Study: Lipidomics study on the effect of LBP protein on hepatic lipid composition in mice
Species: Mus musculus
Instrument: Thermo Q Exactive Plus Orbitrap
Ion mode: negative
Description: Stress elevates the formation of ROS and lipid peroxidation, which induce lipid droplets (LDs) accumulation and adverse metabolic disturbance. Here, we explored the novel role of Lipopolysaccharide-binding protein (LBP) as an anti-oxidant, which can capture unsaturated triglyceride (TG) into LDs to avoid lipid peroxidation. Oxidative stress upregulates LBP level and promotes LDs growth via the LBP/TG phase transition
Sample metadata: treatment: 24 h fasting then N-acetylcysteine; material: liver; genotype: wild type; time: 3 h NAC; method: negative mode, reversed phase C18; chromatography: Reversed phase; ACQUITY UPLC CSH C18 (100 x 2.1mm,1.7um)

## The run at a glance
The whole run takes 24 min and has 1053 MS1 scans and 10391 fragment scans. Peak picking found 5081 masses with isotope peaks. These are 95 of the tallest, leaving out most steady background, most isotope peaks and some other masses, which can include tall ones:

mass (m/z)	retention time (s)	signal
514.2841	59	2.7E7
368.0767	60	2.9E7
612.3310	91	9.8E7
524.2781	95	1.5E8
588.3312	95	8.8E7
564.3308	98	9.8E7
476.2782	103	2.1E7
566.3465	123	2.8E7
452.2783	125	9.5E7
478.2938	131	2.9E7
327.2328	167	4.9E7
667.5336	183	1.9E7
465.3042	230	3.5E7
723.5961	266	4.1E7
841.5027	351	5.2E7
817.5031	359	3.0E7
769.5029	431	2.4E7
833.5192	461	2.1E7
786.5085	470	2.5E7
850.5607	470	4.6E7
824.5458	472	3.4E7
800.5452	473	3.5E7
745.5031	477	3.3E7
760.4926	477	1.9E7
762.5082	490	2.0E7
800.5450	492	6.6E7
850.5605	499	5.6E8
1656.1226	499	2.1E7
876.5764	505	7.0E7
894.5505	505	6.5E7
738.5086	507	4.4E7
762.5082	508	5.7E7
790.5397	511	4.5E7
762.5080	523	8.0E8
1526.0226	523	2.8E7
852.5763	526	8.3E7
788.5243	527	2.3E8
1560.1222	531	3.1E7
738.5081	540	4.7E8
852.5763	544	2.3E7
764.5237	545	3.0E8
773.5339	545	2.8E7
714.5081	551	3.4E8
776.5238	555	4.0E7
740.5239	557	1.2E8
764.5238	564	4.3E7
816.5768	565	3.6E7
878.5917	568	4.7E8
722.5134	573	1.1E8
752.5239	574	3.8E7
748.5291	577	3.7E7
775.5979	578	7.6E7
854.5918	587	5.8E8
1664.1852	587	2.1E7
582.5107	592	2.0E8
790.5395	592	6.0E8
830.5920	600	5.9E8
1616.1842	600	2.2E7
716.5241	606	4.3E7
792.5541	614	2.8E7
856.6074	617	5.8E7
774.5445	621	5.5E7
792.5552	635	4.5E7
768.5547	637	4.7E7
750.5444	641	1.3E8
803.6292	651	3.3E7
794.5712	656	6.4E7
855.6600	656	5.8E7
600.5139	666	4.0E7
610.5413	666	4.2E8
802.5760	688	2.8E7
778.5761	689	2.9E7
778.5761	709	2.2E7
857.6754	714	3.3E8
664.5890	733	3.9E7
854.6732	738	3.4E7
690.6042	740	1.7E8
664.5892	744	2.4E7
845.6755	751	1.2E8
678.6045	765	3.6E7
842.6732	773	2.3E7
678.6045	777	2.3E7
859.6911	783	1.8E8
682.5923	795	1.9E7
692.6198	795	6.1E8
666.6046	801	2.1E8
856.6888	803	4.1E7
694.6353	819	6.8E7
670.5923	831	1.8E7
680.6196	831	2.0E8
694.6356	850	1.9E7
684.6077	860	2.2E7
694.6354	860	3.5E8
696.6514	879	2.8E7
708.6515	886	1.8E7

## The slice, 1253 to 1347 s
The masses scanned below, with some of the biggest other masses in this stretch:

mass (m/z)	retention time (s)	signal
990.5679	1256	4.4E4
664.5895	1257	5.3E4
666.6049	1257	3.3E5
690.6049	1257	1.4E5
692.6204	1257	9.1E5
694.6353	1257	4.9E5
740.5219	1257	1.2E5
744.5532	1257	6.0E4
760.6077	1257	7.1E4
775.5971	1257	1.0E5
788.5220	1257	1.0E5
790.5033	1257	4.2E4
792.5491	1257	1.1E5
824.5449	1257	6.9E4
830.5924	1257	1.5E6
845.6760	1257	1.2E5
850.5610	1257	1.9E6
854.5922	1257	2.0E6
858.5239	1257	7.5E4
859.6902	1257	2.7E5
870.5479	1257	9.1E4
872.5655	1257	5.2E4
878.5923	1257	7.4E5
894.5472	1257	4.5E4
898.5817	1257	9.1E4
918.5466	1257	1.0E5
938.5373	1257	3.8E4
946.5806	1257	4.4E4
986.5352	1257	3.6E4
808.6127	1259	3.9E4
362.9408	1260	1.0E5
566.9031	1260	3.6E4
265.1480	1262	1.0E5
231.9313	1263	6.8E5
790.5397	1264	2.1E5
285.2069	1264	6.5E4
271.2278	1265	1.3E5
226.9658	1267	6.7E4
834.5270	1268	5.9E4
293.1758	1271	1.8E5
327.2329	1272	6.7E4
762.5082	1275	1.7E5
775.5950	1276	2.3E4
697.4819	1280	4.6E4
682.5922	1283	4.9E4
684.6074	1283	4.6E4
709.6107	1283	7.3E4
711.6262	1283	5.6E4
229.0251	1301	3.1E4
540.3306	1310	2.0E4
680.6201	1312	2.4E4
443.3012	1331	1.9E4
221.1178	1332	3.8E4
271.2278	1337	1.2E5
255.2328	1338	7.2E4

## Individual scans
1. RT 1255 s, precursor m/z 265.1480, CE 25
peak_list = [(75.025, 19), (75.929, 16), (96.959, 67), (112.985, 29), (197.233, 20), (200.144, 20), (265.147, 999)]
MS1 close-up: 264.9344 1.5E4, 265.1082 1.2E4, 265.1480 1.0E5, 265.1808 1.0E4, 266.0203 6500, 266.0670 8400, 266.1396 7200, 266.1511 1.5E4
Best ion formula, uncertain: C12H25O4S-. This scan alone may not settle the call.

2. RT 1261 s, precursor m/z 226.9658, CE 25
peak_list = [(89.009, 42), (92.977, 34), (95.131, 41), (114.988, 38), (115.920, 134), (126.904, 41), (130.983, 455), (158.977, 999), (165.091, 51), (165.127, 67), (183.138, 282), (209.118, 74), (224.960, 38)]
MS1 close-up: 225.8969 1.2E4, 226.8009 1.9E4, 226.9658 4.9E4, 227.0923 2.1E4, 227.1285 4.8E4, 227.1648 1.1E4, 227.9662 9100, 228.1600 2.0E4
Reads as inorganic or metal-containing ion. The spectrum may be mixed.

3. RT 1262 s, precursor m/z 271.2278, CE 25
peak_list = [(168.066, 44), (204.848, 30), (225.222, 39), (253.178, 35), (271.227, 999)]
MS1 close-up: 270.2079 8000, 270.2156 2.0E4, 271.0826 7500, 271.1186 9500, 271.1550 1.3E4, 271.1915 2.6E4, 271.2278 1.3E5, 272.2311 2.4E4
Composition C16H31O3-; not identified further.

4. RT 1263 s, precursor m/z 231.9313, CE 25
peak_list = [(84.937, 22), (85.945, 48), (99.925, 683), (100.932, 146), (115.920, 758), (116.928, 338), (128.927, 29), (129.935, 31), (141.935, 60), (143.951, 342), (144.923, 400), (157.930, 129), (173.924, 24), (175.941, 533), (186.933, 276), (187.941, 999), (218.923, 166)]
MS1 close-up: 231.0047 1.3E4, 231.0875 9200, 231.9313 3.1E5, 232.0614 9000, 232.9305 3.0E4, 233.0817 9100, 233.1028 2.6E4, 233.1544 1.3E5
Reads as inorganic or metal-containing ion.

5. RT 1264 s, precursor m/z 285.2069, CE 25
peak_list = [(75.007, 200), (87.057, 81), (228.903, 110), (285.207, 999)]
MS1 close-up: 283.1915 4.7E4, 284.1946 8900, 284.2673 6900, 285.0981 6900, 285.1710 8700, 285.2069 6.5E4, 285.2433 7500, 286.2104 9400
Best ion formula, uncertain: C16H29O4-.

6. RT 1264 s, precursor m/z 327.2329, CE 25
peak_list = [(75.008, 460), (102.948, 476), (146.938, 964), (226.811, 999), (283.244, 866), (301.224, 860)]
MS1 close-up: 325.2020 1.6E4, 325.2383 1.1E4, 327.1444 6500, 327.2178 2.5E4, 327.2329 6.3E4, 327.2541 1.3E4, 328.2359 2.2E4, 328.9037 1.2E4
Best ion formula, uncertain: C22H31O2-. This scan alone may not settle the call. Some main peaks are unassigned, so the spectrum may be mixed.

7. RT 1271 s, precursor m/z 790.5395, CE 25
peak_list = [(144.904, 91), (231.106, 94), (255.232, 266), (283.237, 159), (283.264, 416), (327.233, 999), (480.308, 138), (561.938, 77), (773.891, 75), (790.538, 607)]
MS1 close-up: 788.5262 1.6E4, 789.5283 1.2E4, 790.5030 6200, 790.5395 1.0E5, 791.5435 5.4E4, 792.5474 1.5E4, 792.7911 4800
Ion C45H77NO8P-, likely [M-H]- of C45H78NO8P; structure open. Likely class: Glycerophospholipids.
Peak assignments: 255.232 = C16H31O2-; 283.264 = C18H35O2-; 327.233 = C22H31O2-; 480.308 = C23H47NO7P-; 790.538 = precursor

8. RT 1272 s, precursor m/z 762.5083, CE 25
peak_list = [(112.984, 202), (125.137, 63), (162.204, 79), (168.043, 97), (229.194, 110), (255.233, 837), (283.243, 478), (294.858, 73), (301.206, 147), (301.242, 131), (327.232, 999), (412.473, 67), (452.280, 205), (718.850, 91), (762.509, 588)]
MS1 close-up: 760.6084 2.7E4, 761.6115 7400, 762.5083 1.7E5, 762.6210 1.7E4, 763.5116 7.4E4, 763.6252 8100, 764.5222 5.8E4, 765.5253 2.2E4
Ion C43H73NO8P-, likely [M-H]- of C43H74NO8P; structure open. Likely class: Glycerophospholipids.
Peak assignments: 168.043 = C4H11NO4P-; 255.233 = C16H31O2-; 283.243 = C21H31-; 327.232 = C22H31O2-; 452.280 = C28H38NO4-; 762.509 = precursor

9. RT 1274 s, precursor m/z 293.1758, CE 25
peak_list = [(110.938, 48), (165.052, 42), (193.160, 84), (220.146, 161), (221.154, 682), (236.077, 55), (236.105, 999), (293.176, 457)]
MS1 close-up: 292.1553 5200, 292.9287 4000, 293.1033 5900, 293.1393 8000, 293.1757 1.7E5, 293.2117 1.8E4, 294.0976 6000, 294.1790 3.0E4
Composition C17H25O4-; not identified further.
Peak assignments: 193.160 = C13H21O-; 220.146 = C14H20O2-•; 221.154 = C14H21O2- loss of C3H4O2; 236.105 = C13H16O4-•; 293.176 = precursor

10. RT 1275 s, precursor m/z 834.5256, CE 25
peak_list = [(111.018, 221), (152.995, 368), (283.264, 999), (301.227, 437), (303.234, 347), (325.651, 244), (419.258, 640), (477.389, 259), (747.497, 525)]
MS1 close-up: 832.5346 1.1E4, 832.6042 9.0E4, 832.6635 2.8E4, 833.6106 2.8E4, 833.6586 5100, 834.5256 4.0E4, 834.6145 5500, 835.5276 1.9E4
Composition C46H77NO10P-; not identified further. Likely class: Glycerophospholipids.
Peak assignments: 152.995 = C3H6O5P-; 283.264 = C18H35O2-; 303.234 = C20H31O2-; 419.258 = C28H35O3-; 747.497 = C43H72O8P- loss of C3H5NO2

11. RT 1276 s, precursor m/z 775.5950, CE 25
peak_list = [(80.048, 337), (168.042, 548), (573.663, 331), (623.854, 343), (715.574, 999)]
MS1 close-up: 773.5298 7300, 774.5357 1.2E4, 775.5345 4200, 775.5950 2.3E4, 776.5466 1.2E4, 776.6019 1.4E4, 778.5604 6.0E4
[M+HCOO]- of SM 36:1;O2, C41H83N2O6P (rule-based lipid annotation).
Peak assignments: 168.042 = C4H11NO4P-; 715.574 = C40H80N2O6P- loss of C2H4O2

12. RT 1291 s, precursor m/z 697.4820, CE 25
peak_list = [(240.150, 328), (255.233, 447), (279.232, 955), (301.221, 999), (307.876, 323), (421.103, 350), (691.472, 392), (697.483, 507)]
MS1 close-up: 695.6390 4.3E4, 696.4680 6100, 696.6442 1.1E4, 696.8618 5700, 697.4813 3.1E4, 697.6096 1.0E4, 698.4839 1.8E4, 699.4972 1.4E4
Best ion formula, uncertain: C39H70O8P-.

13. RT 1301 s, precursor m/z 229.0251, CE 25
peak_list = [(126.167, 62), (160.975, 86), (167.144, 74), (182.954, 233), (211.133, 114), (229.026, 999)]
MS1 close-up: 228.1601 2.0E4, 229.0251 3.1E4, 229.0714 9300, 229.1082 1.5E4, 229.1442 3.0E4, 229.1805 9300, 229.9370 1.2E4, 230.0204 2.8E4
Reads as inorganic or metal-containing ion. This scan alone may not settle the call. The spectrum may be mixed.

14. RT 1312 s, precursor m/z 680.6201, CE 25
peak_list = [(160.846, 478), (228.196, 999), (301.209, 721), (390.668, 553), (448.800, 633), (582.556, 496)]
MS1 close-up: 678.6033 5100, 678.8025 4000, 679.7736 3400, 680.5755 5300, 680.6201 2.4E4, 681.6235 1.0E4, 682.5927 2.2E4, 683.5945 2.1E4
Best ion formula, uncertain: C42H82NO5-. Some main peaks are unassigned, so the spectrum may be mixed.

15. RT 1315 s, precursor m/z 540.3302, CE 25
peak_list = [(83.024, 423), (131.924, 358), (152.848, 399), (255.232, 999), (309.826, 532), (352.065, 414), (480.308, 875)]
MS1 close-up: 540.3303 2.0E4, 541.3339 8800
Fragments are those of a lysophosphatidylcholine. Mass fits LPC 16:0, C24H50NO7P, as [M+HCOO]-. The spectrum gives chain length, not branching or attachment site.
Peak assignments: 255.232 = C16H31O2-; 480.308 = C23H47NO7P- loss of C2H4O2

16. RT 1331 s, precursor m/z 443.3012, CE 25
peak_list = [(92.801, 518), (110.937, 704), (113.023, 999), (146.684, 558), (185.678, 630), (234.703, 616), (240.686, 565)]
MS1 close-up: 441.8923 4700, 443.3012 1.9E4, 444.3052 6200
Best ion formula, uncertain: C24H43O7-. Some main peaks are unassigned, so the spectrum may be mixed.

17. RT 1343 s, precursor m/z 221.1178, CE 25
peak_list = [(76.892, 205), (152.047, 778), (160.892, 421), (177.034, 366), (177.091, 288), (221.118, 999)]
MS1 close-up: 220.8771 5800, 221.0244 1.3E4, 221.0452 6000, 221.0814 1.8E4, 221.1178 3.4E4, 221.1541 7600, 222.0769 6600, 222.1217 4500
Best ion formula, uncertain: C13H17O3-. The spectrum may be mixed.
Peak assignments: 152.047 = C8H8O3-•; 177.091 = C11H13O2- loss of C2H4O; 221.118 = precursor

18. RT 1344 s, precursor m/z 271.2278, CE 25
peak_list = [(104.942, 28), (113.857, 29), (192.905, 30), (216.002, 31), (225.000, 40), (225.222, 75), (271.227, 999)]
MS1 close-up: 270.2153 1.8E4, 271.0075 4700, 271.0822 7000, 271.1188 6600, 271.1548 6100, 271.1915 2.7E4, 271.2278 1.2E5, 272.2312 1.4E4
Composition C16H31O3-; not identified further.

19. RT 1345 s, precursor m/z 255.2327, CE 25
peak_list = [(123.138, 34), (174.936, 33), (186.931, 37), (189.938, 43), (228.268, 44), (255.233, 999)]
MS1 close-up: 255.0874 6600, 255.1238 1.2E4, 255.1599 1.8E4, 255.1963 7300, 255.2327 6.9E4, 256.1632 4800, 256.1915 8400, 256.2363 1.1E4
Best ion formula, uncertain: C16H31O2-. May be an in-source fragment.

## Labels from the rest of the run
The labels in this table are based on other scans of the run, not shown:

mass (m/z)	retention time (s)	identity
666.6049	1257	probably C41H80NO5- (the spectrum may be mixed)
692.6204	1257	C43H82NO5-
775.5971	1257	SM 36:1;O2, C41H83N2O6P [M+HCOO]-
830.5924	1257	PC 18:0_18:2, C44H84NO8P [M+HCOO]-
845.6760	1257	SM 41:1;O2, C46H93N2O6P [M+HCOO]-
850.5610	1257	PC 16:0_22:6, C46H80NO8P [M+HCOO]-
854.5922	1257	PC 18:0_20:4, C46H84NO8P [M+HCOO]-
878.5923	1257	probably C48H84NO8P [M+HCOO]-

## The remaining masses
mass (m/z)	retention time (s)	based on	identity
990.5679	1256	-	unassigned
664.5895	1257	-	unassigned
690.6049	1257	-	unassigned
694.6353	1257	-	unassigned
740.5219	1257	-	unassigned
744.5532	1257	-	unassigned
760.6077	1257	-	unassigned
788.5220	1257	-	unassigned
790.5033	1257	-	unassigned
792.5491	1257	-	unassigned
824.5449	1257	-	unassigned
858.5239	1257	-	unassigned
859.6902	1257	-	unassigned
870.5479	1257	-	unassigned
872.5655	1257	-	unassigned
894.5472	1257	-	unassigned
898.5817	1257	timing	probably [M+HCOO+HCOONa]- of the molecule that gives 830.5924 (PC 18:0_18:2)
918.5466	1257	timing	probably [M+HCOO+HCOONa]- of the molecule that gives 850.5610 (PC 16:0_22:6)
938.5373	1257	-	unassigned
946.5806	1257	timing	probably [M+HCOO+HCOONa]- of the molecule that gives 878.5923 (C48H84NO8P)
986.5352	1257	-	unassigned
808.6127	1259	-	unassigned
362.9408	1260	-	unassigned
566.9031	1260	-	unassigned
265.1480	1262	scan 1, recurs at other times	tentatively C12H25O4S- (perhaps background, or a peak's tail)
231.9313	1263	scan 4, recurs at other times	probably an inorganic or metal-containing ion (perhaps background, or a peak's tail)
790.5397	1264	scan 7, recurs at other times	probably C45H78NO8P [M-H]- (perhaps background, or a peak's tail)
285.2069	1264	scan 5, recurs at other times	tentatively C16H29O4- (perhaps background, or a peak's tail)
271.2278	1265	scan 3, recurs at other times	probably C16H31O3- (perhaps background, or a peak's tail)
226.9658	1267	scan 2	probably an inorganic or metal-containing ion
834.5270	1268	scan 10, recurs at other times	C46H77NO10P- (perhaps background, or a peak's tail)
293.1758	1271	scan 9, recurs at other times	C17H25O4- (perhaps background, or a peak's tail)
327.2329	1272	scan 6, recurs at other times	tentatively C22H31O2- (the spectrum may be mixed) (perhaps background, or a peak's tail)
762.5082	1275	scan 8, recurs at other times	probably C43H74NO8P [M-H]- (perhaps background, or a peak's tail)
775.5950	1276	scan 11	SM 36:1;O2, C41H83N2O6P [M+HCOO]-
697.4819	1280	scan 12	tentatively C39H70O8P-
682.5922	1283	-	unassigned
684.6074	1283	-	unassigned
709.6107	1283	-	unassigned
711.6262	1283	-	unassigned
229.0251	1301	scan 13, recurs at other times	probably an inorganic or metal-containing ion (perhaps background, or a peak's tail)
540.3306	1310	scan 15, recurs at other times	LPC 16:0, C24H50NO7P [M+HCOO]- (perhaps background, or a peak's tail)
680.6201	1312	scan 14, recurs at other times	tentatively C42H82NO5- (the spectrum may be mixed) (perhaps background, or a peak's tail)
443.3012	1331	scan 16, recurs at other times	tentatively C24H43O7- (the spectrum may be mixed) (perhaps background, or a peak's tail)
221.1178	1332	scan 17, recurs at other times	tentatively C13H17O3- (the spectrum may be mixed) (perhaps background, or a peak's tail)
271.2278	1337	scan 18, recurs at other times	probably C16H31O3- (perhaps background, or a peak's tail)
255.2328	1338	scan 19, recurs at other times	tentatively C16H31O2- (perhaps background, or a peak's tail)

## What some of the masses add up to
- At 1257 s, 2 masses probably come from one molecule, PC 16:0_22:6 (C46H80NO8P): 850.5610 [M+HCOO]- and 918.5466 [M+HCOO+HCOONa]-.
- At 1257 s, 2 masses probably come from one molecule, PC 18:0_18:2 (C44H84NO8P): 830.5924 [M+HCOO]- and 898.5817 [M+HCOO+HCOONa]-.
- At 1257 s, 2 masses probably come from one molecule, C48H84NO8P: 878.5923 [M+HCOO]- and 946.5806 [M+HCOO+HCOONa]-.